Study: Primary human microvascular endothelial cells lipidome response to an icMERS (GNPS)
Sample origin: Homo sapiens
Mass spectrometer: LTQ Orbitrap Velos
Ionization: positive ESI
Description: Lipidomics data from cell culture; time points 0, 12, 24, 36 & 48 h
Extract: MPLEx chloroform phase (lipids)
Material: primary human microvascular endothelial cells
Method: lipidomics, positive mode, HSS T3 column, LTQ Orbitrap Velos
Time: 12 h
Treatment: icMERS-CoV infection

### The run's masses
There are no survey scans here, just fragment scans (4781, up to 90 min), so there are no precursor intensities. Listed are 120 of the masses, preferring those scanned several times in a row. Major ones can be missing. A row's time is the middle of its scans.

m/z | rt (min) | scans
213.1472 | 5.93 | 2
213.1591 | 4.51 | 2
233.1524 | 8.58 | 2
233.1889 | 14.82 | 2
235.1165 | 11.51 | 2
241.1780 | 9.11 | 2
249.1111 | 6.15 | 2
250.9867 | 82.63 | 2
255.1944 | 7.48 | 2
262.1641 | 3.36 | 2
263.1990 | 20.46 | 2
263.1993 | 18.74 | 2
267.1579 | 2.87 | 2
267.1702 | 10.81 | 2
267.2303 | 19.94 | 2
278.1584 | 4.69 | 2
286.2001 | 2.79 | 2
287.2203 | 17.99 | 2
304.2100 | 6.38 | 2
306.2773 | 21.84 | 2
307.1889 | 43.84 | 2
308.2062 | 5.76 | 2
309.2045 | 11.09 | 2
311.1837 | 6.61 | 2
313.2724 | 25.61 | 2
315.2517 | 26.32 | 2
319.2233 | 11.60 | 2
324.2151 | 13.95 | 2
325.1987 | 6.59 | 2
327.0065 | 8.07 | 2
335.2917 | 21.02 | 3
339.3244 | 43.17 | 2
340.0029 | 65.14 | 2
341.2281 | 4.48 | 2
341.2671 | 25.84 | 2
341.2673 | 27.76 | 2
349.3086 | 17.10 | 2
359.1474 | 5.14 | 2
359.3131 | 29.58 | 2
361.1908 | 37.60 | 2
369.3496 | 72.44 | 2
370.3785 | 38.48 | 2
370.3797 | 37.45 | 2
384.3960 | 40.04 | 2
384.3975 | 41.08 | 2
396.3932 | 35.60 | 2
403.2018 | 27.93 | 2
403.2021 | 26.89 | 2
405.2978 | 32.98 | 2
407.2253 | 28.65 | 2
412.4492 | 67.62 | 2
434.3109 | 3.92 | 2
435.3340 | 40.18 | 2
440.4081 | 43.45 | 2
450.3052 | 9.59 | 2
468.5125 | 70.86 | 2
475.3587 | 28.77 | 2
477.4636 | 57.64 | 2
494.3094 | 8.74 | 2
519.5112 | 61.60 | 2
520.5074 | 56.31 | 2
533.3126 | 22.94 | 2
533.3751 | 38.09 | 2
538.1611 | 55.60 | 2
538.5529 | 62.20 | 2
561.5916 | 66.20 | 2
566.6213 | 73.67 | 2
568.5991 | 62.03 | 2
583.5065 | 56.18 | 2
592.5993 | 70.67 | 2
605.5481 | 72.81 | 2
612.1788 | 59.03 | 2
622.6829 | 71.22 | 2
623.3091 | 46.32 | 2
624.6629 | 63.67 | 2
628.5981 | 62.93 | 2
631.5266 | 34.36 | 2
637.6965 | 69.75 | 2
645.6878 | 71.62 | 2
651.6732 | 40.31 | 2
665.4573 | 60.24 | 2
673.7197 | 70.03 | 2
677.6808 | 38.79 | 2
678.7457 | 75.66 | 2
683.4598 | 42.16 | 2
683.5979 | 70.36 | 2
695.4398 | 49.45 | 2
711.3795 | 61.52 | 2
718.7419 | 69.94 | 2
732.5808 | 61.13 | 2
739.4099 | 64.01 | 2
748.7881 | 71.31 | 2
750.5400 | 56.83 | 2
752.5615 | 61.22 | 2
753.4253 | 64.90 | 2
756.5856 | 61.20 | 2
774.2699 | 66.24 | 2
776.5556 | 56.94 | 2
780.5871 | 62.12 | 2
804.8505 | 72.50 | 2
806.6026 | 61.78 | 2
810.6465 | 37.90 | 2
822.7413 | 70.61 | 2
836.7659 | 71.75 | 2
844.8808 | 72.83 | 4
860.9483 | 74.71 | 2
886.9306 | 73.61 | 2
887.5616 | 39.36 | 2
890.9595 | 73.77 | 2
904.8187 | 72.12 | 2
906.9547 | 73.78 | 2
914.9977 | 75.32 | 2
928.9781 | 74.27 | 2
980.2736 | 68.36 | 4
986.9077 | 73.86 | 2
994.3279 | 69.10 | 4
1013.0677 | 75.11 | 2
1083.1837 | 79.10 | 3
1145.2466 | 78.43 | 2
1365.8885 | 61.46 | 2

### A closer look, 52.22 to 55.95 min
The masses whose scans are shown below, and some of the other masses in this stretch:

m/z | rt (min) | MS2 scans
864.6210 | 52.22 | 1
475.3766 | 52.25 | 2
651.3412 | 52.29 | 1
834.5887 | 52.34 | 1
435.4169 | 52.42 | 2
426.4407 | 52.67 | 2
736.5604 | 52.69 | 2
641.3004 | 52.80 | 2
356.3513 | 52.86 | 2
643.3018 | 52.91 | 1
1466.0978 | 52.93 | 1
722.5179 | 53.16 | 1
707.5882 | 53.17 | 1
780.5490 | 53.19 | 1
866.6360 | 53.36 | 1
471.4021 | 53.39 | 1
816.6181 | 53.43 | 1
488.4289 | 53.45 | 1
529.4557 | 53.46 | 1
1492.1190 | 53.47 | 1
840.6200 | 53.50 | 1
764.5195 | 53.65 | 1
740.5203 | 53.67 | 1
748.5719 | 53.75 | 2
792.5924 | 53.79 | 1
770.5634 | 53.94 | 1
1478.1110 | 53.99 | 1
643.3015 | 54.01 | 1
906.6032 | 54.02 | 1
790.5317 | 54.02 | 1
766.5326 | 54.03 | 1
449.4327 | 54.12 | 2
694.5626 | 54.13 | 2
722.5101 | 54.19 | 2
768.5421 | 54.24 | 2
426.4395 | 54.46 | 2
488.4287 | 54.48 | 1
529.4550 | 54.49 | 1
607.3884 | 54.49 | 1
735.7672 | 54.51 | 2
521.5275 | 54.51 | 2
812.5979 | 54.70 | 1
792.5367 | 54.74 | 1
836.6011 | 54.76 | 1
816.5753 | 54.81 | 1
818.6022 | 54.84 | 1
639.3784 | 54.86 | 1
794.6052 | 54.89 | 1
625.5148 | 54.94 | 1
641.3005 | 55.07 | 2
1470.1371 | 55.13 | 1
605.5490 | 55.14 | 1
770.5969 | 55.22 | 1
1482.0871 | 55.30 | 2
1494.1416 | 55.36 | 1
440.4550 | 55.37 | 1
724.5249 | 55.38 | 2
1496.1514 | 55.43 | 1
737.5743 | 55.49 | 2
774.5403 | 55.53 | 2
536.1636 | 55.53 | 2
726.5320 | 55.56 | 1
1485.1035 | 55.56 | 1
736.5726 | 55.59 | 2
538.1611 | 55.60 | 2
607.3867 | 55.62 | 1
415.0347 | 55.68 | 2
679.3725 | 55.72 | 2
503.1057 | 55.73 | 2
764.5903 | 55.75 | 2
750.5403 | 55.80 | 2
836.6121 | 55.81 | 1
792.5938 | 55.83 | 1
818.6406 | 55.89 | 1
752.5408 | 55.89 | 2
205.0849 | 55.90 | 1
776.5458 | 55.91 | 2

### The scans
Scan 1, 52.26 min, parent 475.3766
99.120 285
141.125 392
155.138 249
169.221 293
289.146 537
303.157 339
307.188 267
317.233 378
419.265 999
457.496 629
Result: Tentative composition C30H51O4+. This scan alone may not settle the call. Much of the strong signal is not assigned to this ion.

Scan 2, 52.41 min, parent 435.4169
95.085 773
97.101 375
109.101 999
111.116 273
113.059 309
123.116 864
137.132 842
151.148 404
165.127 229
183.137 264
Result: Likely formula C29H54O2 ([M+H]+, ion C29H55O2+).
Peak formulas, by exact mass:
  m/z 95.085 C7H11+
  m/z 97.101 C7H13+
  m/z 109.101 C8H13+
  m/z 111.116 C8H15+
  m/z 113.059 C6H9O2+
  m/z 123.116 C9H15+
  m/z 137.132 C10H17+
  m/z 151.148 C11H19+
  m/z 165.127 C11H17O+
  m/z 183.137 C11H19O2+

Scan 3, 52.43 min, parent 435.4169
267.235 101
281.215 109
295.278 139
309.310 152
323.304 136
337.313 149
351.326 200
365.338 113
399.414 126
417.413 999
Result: The ion is C29H55O2+. This scan alone may not settle the call.

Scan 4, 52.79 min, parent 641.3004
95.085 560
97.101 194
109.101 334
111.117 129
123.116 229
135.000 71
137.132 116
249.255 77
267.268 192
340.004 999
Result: Small ions: 137.132 C10H17+, 123.116 C9H15+, 111.117 C8H15+, 109.101 C8H13+, 97.101 C7H13+, 95.085 C7H11+. Formula: undetermined. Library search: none.

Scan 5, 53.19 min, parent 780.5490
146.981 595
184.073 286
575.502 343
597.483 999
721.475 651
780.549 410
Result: Likely formula C42H80NO8P ([M+Na]+, ion C42H80NNaO8P+). Class: Glycerophospholipids.
Peak formulas, by exact mass:
  m/z 146.981 C2H5NaO4P+
  m/z 721.475 C39H71NaO8P+ loss of C3H9N
  m/z 780.549 C42H80NNaO8P+ (precursor)

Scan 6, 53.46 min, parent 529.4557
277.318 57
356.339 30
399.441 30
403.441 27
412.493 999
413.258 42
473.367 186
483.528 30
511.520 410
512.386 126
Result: Tentative composition C30H61N2O5+. Another ion of the same compound would help confirm this. Much of the strong signal is not assigned to this ion.

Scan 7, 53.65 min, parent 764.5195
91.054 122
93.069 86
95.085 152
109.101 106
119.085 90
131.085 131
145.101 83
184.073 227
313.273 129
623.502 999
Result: The ion is C43H75NO8P+. Class: Glycerophospholipids.
Peak formulas, by exact mass:
  m/z 91.054 C7H7+
  m/z 93.069 C7H9+
  m/z 95.085 C7H11+
  m/z 109.101 C8H13+
  m/z 119.085 C9H11+
  m/z 131.085 C10H11+
  m/z 145.101 C11H13+
  m/z 184.073 C5H15NO4P+
  m/z 313.273 C19H37O3+
  m/z 623.502 C41H67O4+

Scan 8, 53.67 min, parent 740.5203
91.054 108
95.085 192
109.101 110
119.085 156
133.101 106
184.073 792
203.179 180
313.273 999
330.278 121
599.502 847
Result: The ion is C41H75NO8P+. Class: Glycerophospholipids.
Peak formulas, by exact mass:
  m/z 91.054 C7H7+
  m/z 95.085 C7H11+
  m/z 109.101 C8H13+
  m/z 119.085 C9H11+
  m/z 133.101 C10H13+
  m/z 184.073 C5H15NO4P+
  m/z 203.179 C15H23+
  m/z 313.273 C19H37O3+
  m/z 330.278 C22H36NO+
  m/z 599.502 C39H67O4+

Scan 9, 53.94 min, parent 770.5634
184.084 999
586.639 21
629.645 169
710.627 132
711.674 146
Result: Tentative composition C43H81NO8P+. This scan alone may not settle the call. Much of the strong signal is not assigned to this ion.

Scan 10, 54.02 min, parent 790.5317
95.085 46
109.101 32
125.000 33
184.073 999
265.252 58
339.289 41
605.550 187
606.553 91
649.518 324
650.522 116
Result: The ion is C45H77NO8P+. Class: Glycerophospholipids.
Peak formulas, by exact mass:
  m/z 95.085 C7H11+
  m/z 184.073 C5H15NO4P+
  m/z 265.252 C18H33O+
  m/z 339.289 C21H39O3+
  m/z 605.550 C39H73O4+
  m/z 649.518 C43H69O4+

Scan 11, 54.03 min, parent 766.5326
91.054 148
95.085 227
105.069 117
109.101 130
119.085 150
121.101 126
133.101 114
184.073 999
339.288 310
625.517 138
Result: The ion is C43H77NO8P+. Class: Glycerophospholipids.
Peak formulas, by exact mass:
  m/z 91.054 C7H7+
  m/z 95.085 C7H11+
  m/z 105.069 C8H9+
  m/z 109.101 C8H13+
  m/z 119.085 C9H11+
  m/z 121.101 C9H13+
  m/z 133.101 C10H13+
  m/z 184.073 C5H15NO4P+
  m/z 339.288 C21H39O3+
  m/z 625.517 C41H69O4+

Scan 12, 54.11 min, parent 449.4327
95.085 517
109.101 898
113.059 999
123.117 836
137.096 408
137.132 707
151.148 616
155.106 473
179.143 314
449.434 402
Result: The ion is best explained as C30H57O2+.
Peak formulas, by exact mass:
  m/z 95.085 C7H11+
  m/z 109.101 C8H13+
  m/z 113.059 C6H9O2+
  m/z 123.117 C9H15+
  m/z 137.096 C9H13O+
  m/z 137.132 C10H17+
  m/z 151.148 C11H19+
  m/z 155.106 C9H15O2+
  m/z 179.143 C12H19O+
  m/z 449.434 C30H57O2+ (precursor)

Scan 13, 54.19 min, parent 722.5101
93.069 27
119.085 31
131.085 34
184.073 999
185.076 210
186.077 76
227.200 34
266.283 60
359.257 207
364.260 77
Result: The ion is C41H73NO7P+. Class: Glycerophospholipids.
Peak formulas, by exact mass:
  m/z 184.073 C5H15NO4P+
  m/z 266.283 C18H36N+
  m/z 359.257 C23H35O3+
  m/z 364.260 C18H39NO4P+

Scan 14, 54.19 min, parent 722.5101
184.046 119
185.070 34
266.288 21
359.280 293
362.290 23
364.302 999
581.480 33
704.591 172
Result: The ion is C41H73NO7P+. This scan alone may not settle the call.

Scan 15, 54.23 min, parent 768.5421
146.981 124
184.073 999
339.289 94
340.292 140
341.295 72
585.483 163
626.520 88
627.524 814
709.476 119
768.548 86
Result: Tentative composition C43H77NO8P+. The selected precursor is its M+2 isotope peak.

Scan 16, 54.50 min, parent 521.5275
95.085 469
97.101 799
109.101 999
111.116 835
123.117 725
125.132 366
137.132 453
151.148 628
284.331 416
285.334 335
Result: Tentative composition C35H69O2+. This scan alone may not settle the call.
Peak formulas, by exact mass:
  m/z 95.085 C7H11+
  m/z 97.101 C7H13+
  m/z 109.101 C8H13+
  m/z 111.116 C8H15+
  m/z 123.117 C9H15+
  m/z 125.132 C9H17+
  m/z 137.132 C10H17+
  m/z 151.148 C11H19+

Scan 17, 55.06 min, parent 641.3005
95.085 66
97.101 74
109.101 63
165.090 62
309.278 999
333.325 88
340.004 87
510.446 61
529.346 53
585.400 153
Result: Small ions: 109.101 C8H13+, 97.101 C7H13+, 95.085 C7H11+. Formula: undetermined. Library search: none.

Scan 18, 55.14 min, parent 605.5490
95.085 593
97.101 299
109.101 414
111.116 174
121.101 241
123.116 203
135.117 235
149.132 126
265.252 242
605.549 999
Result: Likely formula C39H74O5 ([M+H-H2O]+, ion C39H73O4+). Class: Glycerolipids.
Peak formulas, by exact mass:
  m/z 95.085 C7H11+
  m/z 97.101 C7H13+
  m/z 109.101 C8H13+
  m/z 111.116 C8H15+
  m/z 121.101 C9H13+
  m/z 123.116 C9H15+
  m/z 135.117 C10H15+
  m/z 149.132 C11H17+
  m/z 265.252 C18H33O+
  m/z 605.549 C39H73O4+ (precursor)

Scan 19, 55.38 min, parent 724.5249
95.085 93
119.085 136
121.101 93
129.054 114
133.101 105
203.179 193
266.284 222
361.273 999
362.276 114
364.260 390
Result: The ion is C41H75NO7P+.
Peak formulas, by exact mass:
  m/z 95.085 C7H11+
  m/z 119.085 C9H11+
  m/z 121.101 C9H13+
  m/z 129.054 C6H9O3+
  m/z 133.101 C10H13+
  m/z 203.179 C15H23+
  m/z 266.284 C18H36N+
  m/z 361.273 C23H37O3+
  m/z 364.260 C18H39NO4P+

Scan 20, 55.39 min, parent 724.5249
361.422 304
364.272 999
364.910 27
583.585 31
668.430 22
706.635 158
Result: Tentative composition C41H75NO7P+. Class: Glycerophospholipids. This scan alone may not settle the call.

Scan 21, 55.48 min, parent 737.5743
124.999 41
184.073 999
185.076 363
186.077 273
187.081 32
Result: Tentative composition C39H82N2O8P+. This scan alone may not settle the call.
Peak formulas, by exact mass:
  m/z 124.999 C2H6O4P+
  m/z 184.073 C5H15NO4P+
  m/z 186.077 C11H10N2O+•

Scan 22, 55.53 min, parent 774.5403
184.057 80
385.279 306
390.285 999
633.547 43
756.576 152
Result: Tentative composition C45H77NO7P+.

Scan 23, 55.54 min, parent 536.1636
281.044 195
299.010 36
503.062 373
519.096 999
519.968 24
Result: Likely siloxane background ion. This scan alone may not settle the call.

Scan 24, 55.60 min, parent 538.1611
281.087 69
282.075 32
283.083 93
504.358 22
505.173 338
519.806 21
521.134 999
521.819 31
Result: Mass differences fit NH3 to 521.134. Tentative formulas, best first: C25H30FNO9P+, score 0.22. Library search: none.

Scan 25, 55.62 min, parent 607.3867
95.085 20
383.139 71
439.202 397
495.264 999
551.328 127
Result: Likely formula C38H55O4P ([M+H]+, ion C38H56O4P+). Class: Organic phosphoric acids and derivatives.
Peak formulas, by exact mass:
  m/z 383.139 C22H24O4P+
  m/z 439.202 C26H32O4P+
  m/z 495.264 C30H40O4P+
  m/z 551.328 C34H48O4P+ loss of C4H8
Chance of each structure for C38H55O4P [M+H]+:
  CC(C)(C)c1ccc(OP(=O)(Oc2ccc(C(C)(C)C)cc2C(C)(C)C)Oc2ccc(C(C)(C)C)cc2C(C)(C)C)cc1 (in silico): 16%
  (2-tert-butylphenyl) bis(2,4-ditert-butylphenyl) phosphate, CC(C)(C)c1ccc(OP(=O)(Oc2ccccc2C(C)(C)C)Oc2ccc(C(C)(C)C)cc2C(C)(C)C)c(C(C)(C)C)c1: 4%
  something else: 80%

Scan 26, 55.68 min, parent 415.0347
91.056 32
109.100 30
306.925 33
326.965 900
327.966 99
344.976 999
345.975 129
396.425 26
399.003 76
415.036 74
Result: Likely inorganic or metal-containing ion.

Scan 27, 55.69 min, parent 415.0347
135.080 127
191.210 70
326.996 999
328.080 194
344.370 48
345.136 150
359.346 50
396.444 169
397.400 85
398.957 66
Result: Likely inorganic or metal-containing ion. This scan alone may not settle the call.

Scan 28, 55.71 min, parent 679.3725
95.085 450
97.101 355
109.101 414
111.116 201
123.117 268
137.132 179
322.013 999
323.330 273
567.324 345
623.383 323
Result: Small ions: 137.132 C10H17+, 123.117 C9H15+, 111.116 C8H15+, 109.101 C8H13+, 97.101 C7H13+, 95.085 C7H11+. Formula: undetermined. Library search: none.

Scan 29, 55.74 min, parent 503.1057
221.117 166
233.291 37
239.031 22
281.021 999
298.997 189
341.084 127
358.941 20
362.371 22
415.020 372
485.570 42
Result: Likely siloxane background ion. This scan alone may not settle the call.

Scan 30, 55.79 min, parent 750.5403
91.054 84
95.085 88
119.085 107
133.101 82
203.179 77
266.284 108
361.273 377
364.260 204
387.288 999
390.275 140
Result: The ion is C43H77NO7P+.
Peak formulas, by exact mass:
  m/z 91.054 C7H7+
  m/z 95.085 C7H11+
  m/z 119.085 C9H11+
  m/z 133.101 C10H13+
  m/z 203.179 C15H23+
  m/z 266.284 C18H36N+
  m/z 361.273 C23H37O3+
  m/z 364.260 C18H39NO4P+
  m/z 387.288 C25H39O3+
  m/z 390.275 C20H41NO4P+

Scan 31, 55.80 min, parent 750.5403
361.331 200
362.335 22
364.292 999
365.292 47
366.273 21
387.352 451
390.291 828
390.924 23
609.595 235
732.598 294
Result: Tentative composition C43H77NO7P+. This scan alone may not settle the call.

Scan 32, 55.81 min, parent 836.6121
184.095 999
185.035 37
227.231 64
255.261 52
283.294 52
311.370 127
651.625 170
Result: Tentative composition C48H87NO8P+. This scan alone may not settle the call.

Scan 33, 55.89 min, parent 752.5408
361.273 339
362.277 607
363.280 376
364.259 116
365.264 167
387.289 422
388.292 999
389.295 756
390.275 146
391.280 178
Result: Formula: undetermined. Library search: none.

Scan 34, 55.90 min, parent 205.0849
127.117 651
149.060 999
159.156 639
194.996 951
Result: Tentative composition C12H13O3+. This scan alone may not settle the call.

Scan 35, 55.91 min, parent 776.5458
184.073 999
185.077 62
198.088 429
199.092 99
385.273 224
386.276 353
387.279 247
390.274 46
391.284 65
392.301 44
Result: Tentative composition C45H77NO7P+. Class: Glycerophospholipids. The selected precursor is its M+2 isotope peak.

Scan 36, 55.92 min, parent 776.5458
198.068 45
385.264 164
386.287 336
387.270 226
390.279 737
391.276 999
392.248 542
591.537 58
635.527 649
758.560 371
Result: Likely the lipid PE O-40:8 (C45H76NO7P, [M+H]+). The selected precursor is its M+2 isotope peak.

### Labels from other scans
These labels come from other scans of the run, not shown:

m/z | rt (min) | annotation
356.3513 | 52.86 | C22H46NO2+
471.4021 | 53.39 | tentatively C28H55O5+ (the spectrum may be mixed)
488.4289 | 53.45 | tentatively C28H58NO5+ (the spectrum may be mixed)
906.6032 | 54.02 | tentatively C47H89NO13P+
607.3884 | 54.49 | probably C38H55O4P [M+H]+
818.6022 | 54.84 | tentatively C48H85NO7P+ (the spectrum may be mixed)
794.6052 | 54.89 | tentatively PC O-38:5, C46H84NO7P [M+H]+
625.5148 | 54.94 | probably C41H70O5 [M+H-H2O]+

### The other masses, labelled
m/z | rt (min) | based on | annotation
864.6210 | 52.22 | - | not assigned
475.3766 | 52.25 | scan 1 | tentatively C30H51O4+ (the spectrum may be mixed)
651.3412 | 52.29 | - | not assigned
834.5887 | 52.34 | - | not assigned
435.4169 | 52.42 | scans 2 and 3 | probably C29H54O2 [M+H]+
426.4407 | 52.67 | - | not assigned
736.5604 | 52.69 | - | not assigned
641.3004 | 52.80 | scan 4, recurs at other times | not assigned (perhaps background, or a peak's tail)
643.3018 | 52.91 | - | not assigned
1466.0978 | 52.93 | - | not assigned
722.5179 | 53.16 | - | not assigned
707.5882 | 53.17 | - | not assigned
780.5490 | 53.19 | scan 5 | probably C42H80NO8P [M+Na]+
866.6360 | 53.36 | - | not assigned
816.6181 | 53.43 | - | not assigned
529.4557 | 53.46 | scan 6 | tentatively C30H61N2O5+ (the spectrum may be mixed)
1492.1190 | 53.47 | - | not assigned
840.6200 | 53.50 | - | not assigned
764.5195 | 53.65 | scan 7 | C43H75NO8P+
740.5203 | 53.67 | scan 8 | C41H75NO8P+
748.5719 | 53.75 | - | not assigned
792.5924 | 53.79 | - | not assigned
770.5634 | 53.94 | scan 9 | tentatively C43H81NO8P+ (the spectrum may be mixed)
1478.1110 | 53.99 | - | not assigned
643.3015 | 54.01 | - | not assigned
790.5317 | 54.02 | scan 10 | C45H77NO8P+
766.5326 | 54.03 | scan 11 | C43H77NO8P+
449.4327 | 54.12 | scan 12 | C30H57O2+
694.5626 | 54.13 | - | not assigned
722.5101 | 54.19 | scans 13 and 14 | C41H73NO7P+
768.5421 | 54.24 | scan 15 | perhaps an isotope peak of C43H77NO8P+
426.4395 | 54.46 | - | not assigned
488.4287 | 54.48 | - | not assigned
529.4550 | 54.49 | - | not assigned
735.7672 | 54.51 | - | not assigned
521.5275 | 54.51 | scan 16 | tentatively C35H69O2+
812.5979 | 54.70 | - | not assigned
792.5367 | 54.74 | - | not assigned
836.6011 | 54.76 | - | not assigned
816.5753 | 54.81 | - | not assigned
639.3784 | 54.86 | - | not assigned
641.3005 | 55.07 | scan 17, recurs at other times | not assigned (perhaps background, or a peak's tail)
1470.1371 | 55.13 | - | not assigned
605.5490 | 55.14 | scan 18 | probably C39H74O5 [M+H-H2O]+
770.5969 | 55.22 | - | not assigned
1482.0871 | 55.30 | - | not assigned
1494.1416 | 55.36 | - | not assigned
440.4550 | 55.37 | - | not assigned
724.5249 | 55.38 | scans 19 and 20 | C41H75NO7P+
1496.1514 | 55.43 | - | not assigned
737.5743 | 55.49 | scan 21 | tentatively C39H82N2O8P+
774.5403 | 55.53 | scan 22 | tentatively C45H77NO7P+
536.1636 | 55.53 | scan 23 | probably a siloxane background ion
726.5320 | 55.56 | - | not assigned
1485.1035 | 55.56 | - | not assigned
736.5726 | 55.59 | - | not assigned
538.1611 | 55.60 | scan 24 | not assigned
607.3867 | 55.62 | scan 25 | probably C38H55O4P [M+H]+
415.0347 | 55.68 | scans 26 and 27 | probably an inorganic or metal-containing ion
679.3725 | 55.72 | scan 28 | not assigned
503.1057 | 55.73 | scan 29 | probably a siloxane background ion
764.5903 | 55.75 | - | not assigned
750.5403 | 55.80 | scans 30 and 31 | C43H77NO7P+
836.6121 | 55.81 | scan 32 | tentatively C48H87NO8P+
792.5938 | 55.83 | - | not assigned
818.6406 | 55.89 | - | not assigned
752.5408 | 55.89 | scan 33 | not assigned
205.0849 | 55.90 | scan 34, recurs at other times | tentatively C12H13O3+ (perhaps background, or a peak's tail)
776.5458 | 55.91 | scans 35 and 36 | perhaps an isotope peak of C45H77NO7P+